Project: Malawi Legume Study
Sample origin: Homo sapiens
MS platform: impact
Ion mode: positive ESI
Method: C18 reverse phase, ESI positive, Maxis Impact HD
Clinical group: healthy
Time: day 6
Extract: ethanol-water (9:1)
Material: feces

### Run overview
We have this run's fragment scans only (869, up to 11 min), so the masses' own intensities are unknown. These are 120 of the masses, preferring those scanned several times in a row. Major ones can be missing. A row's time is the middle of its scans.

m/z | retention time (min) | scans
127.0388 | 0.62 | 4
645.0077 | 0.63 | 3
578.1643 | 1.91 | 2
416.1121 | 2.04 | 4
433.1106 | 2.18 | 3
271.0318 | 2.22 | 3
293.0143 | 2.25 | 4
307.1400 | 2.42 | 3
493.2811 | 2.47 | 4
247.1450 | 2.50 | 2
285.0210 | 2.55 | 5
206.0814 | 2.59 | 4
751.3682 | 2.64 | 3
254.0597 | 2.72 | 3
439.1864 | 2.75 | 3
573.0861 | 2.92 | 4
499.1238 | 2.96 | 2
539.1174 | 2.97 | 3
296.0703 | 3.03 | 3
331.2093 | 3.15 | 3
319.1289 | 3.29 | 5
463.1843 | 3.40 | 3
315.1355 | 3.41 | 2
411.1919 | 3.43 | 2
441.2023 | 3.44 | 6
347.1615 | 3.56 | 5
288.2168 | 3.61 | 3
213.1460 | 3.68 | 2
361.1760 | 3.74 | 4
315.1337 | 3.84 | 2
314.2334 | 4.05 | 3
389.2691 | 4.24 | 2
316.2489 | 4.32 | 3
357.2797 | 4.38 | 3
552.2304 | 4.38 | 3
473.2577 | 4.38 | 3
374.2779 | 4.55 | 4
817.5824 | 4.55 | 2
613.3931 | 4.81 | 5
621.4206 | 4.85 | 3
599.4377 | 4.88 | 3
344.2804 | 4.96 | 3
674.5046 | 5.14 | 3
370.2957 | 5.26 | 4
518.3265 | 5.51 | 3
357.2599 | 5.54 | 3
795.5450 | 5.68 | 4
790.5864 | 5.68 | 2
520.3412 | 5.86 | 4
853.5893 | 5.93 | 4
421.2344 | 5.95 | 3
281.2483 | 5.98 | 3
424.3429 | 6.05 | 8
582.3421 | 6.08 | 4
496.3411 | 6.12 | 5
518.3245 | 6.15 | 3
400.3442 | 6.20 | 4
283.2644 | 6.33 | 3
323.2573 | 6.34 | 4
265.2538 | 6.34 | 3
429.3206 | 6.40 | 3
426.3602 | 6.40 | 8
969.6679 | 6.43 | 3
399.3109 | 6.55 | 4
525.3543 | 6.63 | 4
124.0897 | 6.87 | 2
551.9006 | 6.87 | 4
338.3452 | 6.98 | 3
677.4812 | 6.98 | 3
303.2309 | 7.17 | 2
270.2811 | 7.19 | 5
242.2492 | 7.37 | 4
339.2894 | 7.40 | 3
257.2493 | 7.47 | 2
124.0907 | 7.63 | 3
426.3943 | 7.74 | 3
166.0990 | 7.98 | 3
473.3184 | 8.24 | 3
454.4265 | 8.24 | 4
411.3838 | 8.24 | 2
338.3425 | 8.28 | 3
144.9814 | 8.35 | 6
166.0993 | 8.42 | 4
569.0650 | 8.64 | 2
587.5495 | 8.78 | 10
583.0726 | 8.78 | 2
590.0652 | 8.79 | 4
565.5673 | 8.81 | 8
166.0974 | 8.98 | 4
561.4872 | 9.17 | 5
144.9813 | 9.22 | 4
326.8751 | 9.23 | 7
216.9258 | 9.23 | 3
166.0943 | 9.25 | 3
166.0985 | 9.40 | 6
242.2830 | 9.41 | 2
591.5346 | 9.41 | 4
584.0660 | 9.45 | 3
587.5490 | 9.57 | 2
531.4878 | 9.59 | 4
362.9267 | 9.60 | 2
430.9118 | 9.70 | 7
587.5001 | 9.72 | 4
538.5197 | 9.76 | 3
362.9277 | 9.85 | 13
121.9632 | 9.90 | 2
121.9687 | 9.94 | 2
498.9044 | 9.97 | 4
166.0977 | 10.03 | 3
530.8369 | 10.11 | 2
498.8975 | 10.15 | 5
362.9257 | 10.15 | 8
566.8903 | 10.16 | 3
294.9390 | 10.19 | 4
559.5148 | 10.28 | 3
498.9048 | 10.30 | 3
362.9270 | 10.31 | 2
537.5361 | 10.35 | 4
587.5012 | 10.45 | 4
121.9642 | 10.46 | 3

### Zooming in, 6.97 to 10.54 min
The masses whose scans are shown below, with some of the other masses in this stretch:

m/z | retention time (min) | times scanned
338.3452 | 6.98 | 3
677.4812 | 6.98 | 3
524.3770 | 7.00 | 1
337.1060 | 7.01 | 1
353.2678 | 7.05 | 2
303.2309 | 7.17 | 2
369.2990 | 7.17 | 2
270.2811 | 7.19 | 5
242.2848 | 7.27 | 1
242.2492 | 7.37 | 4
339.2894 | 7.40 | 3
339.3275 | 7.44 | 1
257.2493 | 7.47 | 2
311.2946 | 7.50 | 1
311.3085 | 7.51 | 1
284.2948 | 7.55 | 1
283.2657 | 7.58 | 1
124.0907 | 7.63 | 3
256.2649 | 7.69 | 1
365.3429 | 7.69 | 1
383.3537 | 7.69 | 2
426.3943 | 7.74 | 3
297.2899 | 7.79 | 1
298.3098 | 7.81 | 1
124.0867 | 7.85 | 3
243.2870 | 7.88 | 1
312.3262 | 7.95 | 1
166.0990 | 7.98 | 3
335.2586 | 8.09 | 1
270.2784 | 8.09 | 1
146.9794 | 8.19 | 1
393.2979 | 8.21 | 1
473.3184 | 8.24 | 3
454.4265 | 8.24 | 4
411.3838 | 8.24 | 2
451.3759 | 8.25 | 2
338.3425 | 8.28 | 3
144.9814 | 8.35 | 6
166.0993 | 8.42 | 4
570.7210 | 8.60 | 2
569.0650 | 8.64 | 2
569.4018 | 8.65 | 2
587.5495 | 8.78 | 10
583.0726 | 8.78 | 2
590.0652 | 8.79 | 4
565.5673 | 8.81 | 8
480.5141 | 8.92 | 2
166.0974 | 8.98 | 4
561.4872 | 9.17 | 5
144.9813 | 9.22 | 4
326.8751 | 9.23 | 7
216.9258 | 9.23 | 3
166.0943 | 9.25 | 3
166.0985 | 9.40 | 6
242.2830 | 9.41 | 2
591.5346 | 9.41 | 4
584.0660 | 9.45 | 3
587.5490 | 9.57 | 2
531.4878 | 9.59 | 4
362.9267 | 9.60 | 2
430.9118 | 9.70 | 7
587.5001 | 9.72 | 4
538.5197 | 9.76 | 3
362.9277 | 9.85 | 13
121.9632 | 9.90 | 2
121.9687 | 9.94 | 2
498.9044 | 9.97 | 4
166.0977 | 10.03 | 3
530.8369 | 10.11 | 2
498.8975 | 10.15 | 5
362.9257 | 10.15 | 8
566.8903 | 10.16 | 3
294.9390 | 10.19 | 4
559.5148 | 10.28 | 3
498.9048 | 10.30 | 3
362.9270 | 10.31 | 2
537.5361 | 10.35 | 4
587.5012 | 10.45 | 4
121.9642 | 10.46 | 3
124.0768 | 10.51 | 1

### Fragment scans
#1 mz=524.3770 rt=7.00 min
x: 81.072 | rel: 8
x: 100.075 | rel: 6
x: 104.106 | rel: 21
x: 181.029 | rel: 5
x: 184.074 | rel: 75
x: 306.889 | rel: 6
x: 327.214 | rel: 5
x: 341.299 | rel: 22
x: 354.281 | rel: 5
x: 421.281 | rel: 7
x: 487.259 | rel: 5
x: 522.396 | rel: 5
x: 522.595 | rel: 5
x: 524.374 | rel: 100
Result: Low-mass fragments fit 104.106 C5H14NO+. Often a marker: 104.106 (choline); isomers are possible.

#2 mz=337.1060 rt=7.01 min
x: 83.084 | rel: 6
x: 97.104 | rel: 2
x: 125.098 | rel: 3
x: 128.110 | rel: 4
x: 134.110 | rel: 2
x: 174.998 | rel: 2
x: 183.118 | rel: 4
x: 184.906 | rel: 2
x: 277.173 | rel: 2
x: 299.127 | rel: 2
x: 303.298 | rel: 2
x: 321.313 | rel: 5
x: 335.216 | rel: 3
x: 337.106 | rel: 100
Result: Ion formula probably C18H18NaO5+. A better scan would help confirm this.

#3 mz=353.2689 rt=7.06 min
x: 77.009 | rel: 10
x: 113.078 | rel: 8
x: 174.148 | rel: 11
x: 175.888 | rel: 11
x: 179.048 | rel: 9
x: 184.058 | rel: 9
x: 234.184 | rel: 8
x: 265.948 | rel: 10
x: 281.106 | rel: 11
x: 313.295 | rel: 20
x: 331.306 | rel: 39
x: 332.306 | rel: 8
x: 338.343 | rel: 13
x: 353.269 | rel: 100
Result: Ion formula probably C21H37O4+. A better scan would help confirm this.

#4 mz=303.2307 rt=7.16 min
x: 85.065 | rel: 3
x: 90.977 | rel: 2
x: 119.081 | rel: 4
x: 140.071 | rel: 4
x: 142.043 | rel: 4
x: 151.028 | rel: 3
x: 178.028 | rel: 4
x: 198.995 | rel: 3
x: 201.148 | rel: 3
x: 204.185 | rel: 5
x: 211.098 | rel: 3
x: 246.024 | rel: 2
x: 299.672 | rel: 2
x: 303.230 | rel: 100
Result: Ion formula probably C20H31O2+. A better scan would help confirm this.

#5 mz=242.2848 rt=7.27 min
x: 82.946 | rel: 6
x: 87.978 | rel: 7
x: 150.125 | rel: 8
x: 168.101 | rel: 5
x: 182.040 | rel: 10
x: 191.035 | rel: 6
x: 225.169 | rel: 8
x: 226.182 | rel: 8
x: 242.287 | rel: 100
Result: Ion formula probably C16H36N+.

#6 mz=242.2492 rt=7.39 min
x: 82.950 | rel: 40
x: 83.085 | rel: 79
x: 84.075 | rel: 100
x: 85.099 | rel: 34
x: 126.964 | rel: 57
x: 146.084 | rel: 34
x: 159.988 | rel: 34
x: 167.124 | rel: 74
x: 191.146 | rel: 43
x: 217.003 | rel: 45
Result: Ion formula probably C15H32NO+. A better scan would help confirm this.

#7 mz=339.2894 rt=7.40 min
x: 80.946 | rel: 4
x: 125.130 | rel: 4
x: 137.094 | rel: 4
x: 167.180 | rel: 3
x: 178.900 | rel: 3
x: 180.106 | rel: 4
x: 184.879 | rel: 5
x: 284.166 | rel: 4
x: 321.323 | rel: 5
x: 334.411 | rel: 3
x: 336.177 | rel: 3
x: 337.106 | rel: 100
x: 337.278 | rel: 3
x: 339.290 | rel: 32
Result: Ion formula probably C21H39O3+. A better scan would help confirm this. Much of the strong signal is not assigned to this ion.

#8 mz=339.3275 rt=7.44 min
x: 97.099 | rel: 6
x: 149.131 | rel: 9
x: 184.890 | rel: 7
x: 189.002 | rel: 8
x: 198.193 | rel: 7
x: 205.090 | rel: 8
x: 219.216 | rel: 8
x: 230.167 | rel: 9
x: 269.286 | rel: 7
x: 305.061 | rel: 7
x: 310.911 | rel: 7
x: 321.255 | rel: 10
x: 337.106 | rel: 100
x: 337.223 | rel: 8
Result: Composition C22H43O2+; not identified further. A better scan would help confirm this. Much of the strong signal is not assigned to this ion.

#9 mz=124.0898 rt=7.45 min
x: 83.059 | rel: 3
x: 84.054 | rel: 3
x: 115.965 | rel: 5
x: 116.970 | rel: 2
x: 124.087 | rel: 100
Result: Ion formula probably C6H10N3+.

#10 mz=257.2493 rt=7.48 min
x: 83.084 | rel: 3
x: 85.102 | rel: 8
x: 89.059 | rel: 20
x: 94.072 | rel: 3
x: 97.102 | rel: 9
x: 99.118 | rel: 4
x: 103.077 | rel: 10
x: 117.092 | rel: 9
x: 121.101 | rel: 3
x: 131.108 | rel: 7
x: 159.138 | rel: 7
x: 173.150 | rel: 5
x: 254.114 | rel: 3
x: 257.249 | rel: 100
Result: Ion formula probably C16H33O2+. (p = 0.84).
Structure candidates for C16H32O2 [M+H]+, most likely first: Methyl pentadecanoate, CCCCCCCCCCCCCCC(=O)OC 11%; Ethyl myristate, CCCCCCCCCCCCCC(=O)OCC 4%; none of these 85%
Annotated peaks: m/z 85.102 C6H13+ (loss of C10H20O2); m/z 97.102 C7H13+ (loss of C9H20O2); m/z 103.077 C5H11O2+ (loss of C11H22); m/z 117.092 C6H13O2+ (loss of C10H20); m/z 121.101 C9H13+; m/z 131.108 C7H15O2+ (loss of C9H18); m/z 159.138 C9H19O2+ (loss of C7H14); m/z 257.249 C16H33O2+ precursor

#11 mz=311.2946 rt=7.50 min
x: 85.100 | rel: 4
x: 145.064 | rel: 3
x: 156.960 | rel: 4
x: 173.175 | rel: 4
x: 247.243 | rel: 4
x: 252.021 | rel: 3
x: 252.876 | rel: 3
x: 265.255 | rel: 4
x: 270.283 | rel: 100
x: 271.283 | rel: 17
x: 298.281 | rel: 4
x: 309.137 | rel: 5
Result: Composition C20H39O2+; not identified further. A better scan would help confirm this. Much of the strong signal is not assigned to this ion.

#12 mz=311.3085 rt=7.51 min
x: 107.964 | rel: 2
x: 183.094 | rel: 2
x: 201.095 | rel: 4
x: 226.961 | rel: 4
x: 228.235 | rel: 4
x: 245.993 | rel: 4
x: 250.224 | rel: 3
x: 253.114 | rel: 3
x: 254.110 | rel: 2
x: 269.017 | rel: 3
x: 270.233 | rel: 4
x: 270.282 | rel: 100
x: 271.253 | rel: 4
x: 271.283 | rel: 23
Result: Ion formula probably C19H39N2O+. A better scan would help confirm this. (p = 0.63).
Annotated peaks: m/z 270.282 C17H36NO+ (loss of C2H3N)

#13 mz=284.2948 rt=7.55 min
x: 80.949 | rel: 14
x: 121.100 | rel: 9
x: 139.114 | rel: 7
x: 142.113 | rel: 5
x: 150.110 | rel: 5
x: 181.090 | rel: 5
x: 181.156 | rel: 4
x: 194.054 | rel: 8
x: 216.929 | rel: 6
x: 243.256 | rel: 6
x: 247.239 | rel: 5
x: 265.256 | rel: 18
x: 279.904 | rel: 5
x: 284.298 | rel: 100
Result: Ion formula probably C18H38NO+.

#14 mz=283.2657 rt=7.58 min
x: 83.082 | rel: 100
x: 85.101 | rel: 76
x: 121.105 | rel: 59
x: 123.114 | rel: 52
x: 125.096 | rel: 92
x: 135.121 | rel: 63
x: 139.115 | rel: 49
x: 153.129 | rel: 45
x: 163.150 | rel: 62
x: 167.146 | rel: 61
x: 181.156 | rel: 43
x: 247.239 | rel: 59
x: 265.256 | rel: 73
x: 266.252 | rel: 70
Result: Composition C18H35O2+; not identified further. A better scan would help confirm this. Much of the strong signal is not assigned to this ion.

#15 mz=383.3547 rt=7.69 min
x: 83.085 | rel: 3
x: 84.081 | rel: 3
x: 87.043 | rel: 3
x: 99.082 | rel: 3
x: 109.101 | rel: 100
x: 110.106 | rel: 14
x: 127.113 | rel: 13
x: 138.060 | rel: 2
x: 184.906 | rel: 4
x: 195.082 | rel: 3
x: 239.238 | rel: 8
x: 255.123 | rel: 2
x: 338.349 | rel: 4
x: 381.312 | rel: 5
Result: Ion C24H47O3+, likely [M+H]+ of C24H46O3; structure open. (p = 0.88).
Annotated peaks: m/z 109.101 C8H13+; m/z 127.113 C8H15O+; m/z 239.238 C16H31O+ (loss of C8H16O2)

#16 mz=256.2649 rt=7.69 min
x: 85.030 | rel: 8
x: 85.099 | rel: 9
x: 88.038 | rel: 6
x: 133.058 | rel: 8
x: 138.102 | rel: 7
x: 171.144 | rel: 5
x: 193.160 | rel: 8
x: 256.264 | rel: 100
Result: Ion formula probably C16H34NO+. A better scan would help confirm this.

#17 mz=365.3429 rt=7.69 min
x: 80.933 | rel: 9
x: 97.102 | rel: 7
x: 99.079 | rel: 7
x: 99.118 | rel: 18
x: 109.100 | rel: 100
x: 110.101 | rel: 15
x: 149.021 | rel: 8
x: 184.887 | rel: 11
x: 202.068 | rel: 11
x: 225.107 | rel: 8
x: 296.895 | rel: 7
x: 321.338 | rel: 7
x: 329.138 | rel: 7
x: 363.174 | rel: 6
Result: Elutes with scan 15, and together they fit one molecule, C24H46O3, as [M+H]+ there and [M+H-H2O]+ here. So this ion is probably C24H45O2+.
Annotated peaks: m/z 97.102 C7H13+; m/z 99.118 C7H15+; m/z 109.100 C8H13+

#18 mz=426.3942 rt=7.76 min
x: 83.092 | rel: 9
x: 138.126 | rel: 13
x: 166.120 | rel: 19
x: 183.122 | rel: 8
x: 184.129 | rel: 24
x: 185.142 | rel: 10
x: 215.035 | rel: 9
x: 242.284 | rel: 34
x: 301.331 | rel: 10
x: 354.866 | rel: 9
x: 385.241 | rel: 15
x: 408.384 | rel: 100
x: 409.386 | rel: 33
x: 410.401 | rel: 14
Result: Precursor loses H2O to 408.384.

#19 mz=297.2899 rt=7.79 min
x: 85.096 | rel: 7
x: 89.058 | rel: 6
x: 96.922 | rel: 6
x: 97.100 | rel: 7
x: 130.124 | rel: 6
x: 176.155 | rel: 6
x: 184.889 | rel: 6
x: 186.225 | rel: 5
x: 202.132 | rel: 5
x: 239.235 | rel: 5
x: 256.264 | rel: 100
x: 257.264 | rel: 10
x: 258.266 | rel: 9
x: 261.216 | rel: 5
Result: Composition C18H37N2O+; not identified further. A better scan would help confirm this. (p = 0.91).
Annotated peaks: m/z 97.100 C7H13+; m/z 130.124 C7H16NO+ (loss of C11H21N); m/z 256.264 C16H34NO+ (loss of C2H3N)

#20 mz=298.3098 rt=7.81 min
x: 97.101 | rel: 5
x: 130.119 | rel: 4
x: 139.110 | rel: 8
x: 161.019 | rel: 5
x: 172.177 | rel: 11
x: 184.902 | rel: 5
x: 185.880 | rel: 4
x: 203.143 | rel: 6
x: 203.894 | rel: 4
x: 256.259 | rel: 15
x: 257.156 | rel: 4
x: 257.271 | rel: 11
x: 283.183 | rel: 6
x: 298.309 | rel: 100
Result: Ion formula probably C19H40NO+.

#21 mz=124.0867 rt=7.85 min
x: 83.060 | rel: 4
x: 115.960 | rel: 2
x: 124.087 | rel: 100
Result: Composition C6H10N3+; not identified further. A better scan would help confirm this. (p = 0.91).
Annotated peaks: m/z 83.060 C4H7N2+ (loss of C2H3N); m/z 124.087 C6H10N3+ precursor

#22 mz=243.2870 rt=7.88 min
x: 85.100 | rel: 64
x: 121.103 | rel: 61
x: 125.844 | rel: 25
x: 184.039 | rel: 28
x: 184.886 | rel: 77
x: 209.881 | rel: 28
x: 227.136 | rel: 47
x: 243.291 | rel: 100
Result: Ion formula probably C16H36N+. What was isolated is the M+1 isotope of that ion.

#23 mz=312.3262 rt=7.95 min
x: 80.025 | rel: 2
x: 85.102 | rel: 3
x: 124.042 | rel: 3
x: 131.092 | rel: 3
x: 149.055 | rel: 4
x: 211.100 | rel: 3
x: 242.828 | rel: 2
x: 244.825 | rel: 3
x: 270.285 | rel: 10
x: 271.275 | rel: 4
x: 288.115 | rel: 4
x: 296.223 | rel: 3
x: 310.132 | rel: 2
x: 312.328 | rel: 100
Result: Ion formula probably C20H42NO+. A better scan would help confirm this.

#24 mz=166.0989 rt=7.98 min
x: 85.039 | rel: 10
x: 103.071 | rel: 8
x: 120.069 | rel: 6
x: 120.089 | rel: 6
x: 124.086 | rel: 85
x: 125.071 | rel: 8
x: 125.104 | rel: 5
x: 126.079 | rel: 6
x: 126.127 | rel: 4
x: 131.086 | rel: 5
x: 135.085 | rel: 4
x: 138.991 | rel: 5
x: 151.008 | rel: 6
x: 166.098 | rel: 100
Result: Low-mass fragments fit 85.039 C3H5N2O+. Tentative formulas, best first: C8H12N3O+, score 0.10.

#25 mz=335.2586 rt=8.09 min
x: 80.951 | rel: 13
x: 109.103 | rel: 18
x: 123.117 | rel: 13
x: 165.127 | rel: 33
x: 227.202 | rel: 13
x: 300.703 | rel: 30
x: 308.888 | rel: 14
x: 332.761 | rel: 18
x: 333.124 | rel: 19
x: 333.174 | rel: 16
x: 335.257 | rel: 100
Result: Ion formula probably C21H35O3+.

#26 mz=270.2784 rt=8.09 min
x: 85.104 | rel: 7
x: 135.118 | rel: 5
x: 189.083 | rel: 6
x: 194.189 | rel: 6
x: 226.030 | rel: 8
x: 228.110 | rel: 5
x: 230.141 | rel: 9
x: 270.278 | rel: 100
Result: Ion formula probably C17H36NO+. A better scan would help confirm this.

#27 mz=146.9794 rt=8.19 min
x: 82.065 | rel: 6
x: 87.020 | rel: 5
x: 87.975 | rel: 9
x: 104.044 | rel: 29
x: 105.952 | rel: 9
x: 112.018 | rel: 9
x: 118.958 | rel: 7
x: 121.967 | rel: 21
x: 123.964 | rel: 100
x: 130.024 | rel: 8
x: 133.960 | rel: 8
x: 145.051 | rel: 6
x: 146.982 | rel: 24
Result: Likely inorganic or metal-containing ion. (p = 0.80)

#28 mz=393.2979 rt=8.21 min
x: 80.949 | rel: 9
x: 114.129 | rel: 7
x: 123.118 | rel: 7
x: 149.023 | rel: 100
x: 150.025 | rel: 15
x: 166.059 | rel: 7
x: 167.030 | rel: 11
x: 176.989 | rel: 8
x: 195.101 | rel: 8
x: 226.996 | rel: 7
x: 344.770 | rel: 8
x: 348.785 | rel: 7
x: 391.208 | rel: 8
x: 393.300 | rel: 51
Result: Ion formula probably C24H41O4+. A better scan would help confirm this. (p = 0.85).
Annotated peaks: m/z 123.118 C9H15+; m/z 149.023 C8H5O3+; m/z 195.101 C11H15O3+ (loss of C13H26O); m/z 393.300 C24H41O4+ precursor

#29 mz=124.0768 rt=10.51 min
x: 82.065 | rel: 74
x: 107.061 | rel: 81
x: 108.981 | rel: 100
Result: Ion formula probably C7H10NO+. A better scan would help confirm this.

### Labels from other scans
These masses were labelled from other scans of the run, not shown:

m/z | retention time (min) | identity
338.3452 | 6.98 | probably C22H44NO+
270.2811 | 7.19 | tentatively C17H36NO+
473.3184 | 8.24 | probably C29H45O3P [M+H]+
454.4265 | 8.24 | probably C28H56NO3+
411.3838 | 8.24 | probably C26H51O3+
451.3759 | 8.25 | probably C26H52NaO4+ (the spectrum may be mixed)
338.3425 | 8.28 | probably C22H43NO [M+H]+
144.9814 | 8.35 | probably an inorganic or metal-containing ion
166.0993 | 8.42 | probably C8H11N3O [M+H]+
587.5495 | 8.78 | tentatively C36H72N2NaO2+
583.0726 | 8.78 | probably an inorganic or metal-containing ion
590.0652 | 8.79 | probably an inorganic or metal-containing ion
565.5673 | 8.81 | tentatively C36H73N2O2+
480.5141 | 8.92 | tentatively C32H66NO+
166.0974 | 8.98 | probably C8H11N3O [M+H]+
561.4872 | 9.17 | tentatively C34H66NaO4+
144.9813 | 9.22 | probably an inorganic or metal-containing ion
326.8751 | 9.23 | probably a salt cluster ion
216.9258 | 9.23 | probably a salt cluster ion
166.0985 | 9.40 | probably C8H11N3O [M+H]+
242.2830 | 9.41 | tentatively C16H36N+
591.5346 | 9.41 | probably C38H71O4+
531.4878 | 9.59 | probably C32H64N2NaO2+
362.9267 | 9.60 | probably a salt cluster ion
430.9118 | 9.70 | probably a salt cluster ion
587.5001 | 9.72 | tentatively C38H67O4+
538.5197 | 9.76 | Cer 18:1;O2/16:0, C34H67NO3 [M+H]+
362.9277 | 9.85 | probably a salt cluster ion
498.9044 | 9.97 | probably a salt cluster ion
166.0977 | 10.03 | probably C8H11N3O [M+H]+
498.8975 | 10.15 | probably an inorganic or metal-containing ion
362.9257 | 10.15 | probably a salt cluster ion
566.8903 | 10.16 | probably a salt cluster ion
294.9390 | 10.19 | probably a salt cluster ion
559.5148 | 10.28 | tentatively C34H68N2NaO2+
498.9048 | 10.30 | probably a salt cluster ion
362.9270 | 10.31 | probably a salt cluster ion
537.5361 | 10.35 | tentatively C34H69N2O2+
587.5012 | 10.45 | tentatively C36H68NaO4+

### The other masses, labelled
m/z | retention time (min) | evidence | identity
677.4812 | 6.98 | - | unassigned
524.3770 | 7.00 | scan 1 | unassigned
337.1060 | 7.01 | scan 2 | tentatively C18H18NaO5+
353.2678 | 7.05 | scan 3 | tentatively C21H37O4+
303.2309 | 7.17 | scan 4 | tentatively C20H31O2+
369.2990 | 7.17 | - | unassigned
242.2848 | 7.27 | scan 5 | tentatively C16H36N+
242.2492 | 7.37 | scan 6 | tentatively C15H32NO+
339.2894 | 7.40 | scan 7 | tentatively C21H39O3+ (the spectrum may be mixed)
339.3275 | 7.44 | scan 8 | probably C22H43O2+ (the spectrum may be mixed)
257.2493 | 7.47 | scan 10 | tentatively C16H33O2+
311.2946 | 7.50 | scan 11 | probably C20H39O2+ (the spectrum may be mixed)
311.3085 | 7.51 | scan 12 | tentatively C19H39N2O+
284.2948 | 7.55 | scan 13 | tentatively C18H38NO+
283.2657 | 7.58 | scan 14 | probably C18H35O2+ (the spectrum may be mixed)
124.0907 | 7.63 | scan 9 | tentatively C6H10N3+
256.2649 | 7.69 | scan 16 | tentatively C16H34NO+
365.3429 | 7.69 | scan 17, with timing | probably [M+H-H2O]+ of the molecule that gives 383.3537 (C24H46O3)
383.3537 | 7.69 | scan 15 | probably C24H46O3 [M+H]+
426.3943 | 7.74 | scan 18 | unassigned
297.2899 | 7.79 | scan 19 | probably C18H37N2O+
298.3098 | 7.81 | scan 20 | tentatively C19H40NO+
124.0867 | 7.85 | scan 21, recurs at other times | probably C6H10N3+ (perhaps background, or a peak's tail)
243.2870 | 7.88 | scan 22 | perhaps an isotope peak of C16H36N+
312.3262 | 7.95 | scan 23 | tentatively C20H42NO+
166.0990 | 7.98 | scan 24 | unassigned
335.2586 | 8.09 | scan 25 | tentatively C21H35O3+
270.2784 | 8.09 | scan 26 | tentatively C17H36NO+
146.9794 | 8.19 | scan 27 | probably an inorganic or metal-containing ion
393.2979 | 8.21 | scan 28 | tentatively C24H41O4+
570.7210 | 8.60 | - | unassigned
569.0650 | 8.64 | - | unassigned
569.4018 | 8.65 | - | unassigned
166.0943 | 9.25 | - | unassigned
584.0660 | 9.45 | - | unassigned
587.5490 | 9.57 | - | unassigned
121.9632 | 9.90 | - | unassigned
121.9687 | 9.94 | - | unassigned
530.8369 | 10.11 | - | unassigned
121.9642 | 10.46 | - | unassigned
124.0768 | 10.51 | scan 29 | tentatively C7H10NO+

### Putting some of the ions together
- At 7.69 min, 2 masses probably come from one molecule, C24H46O3: 383.3537 [M+H]+ and 365.3429 [M+H-H2O]+.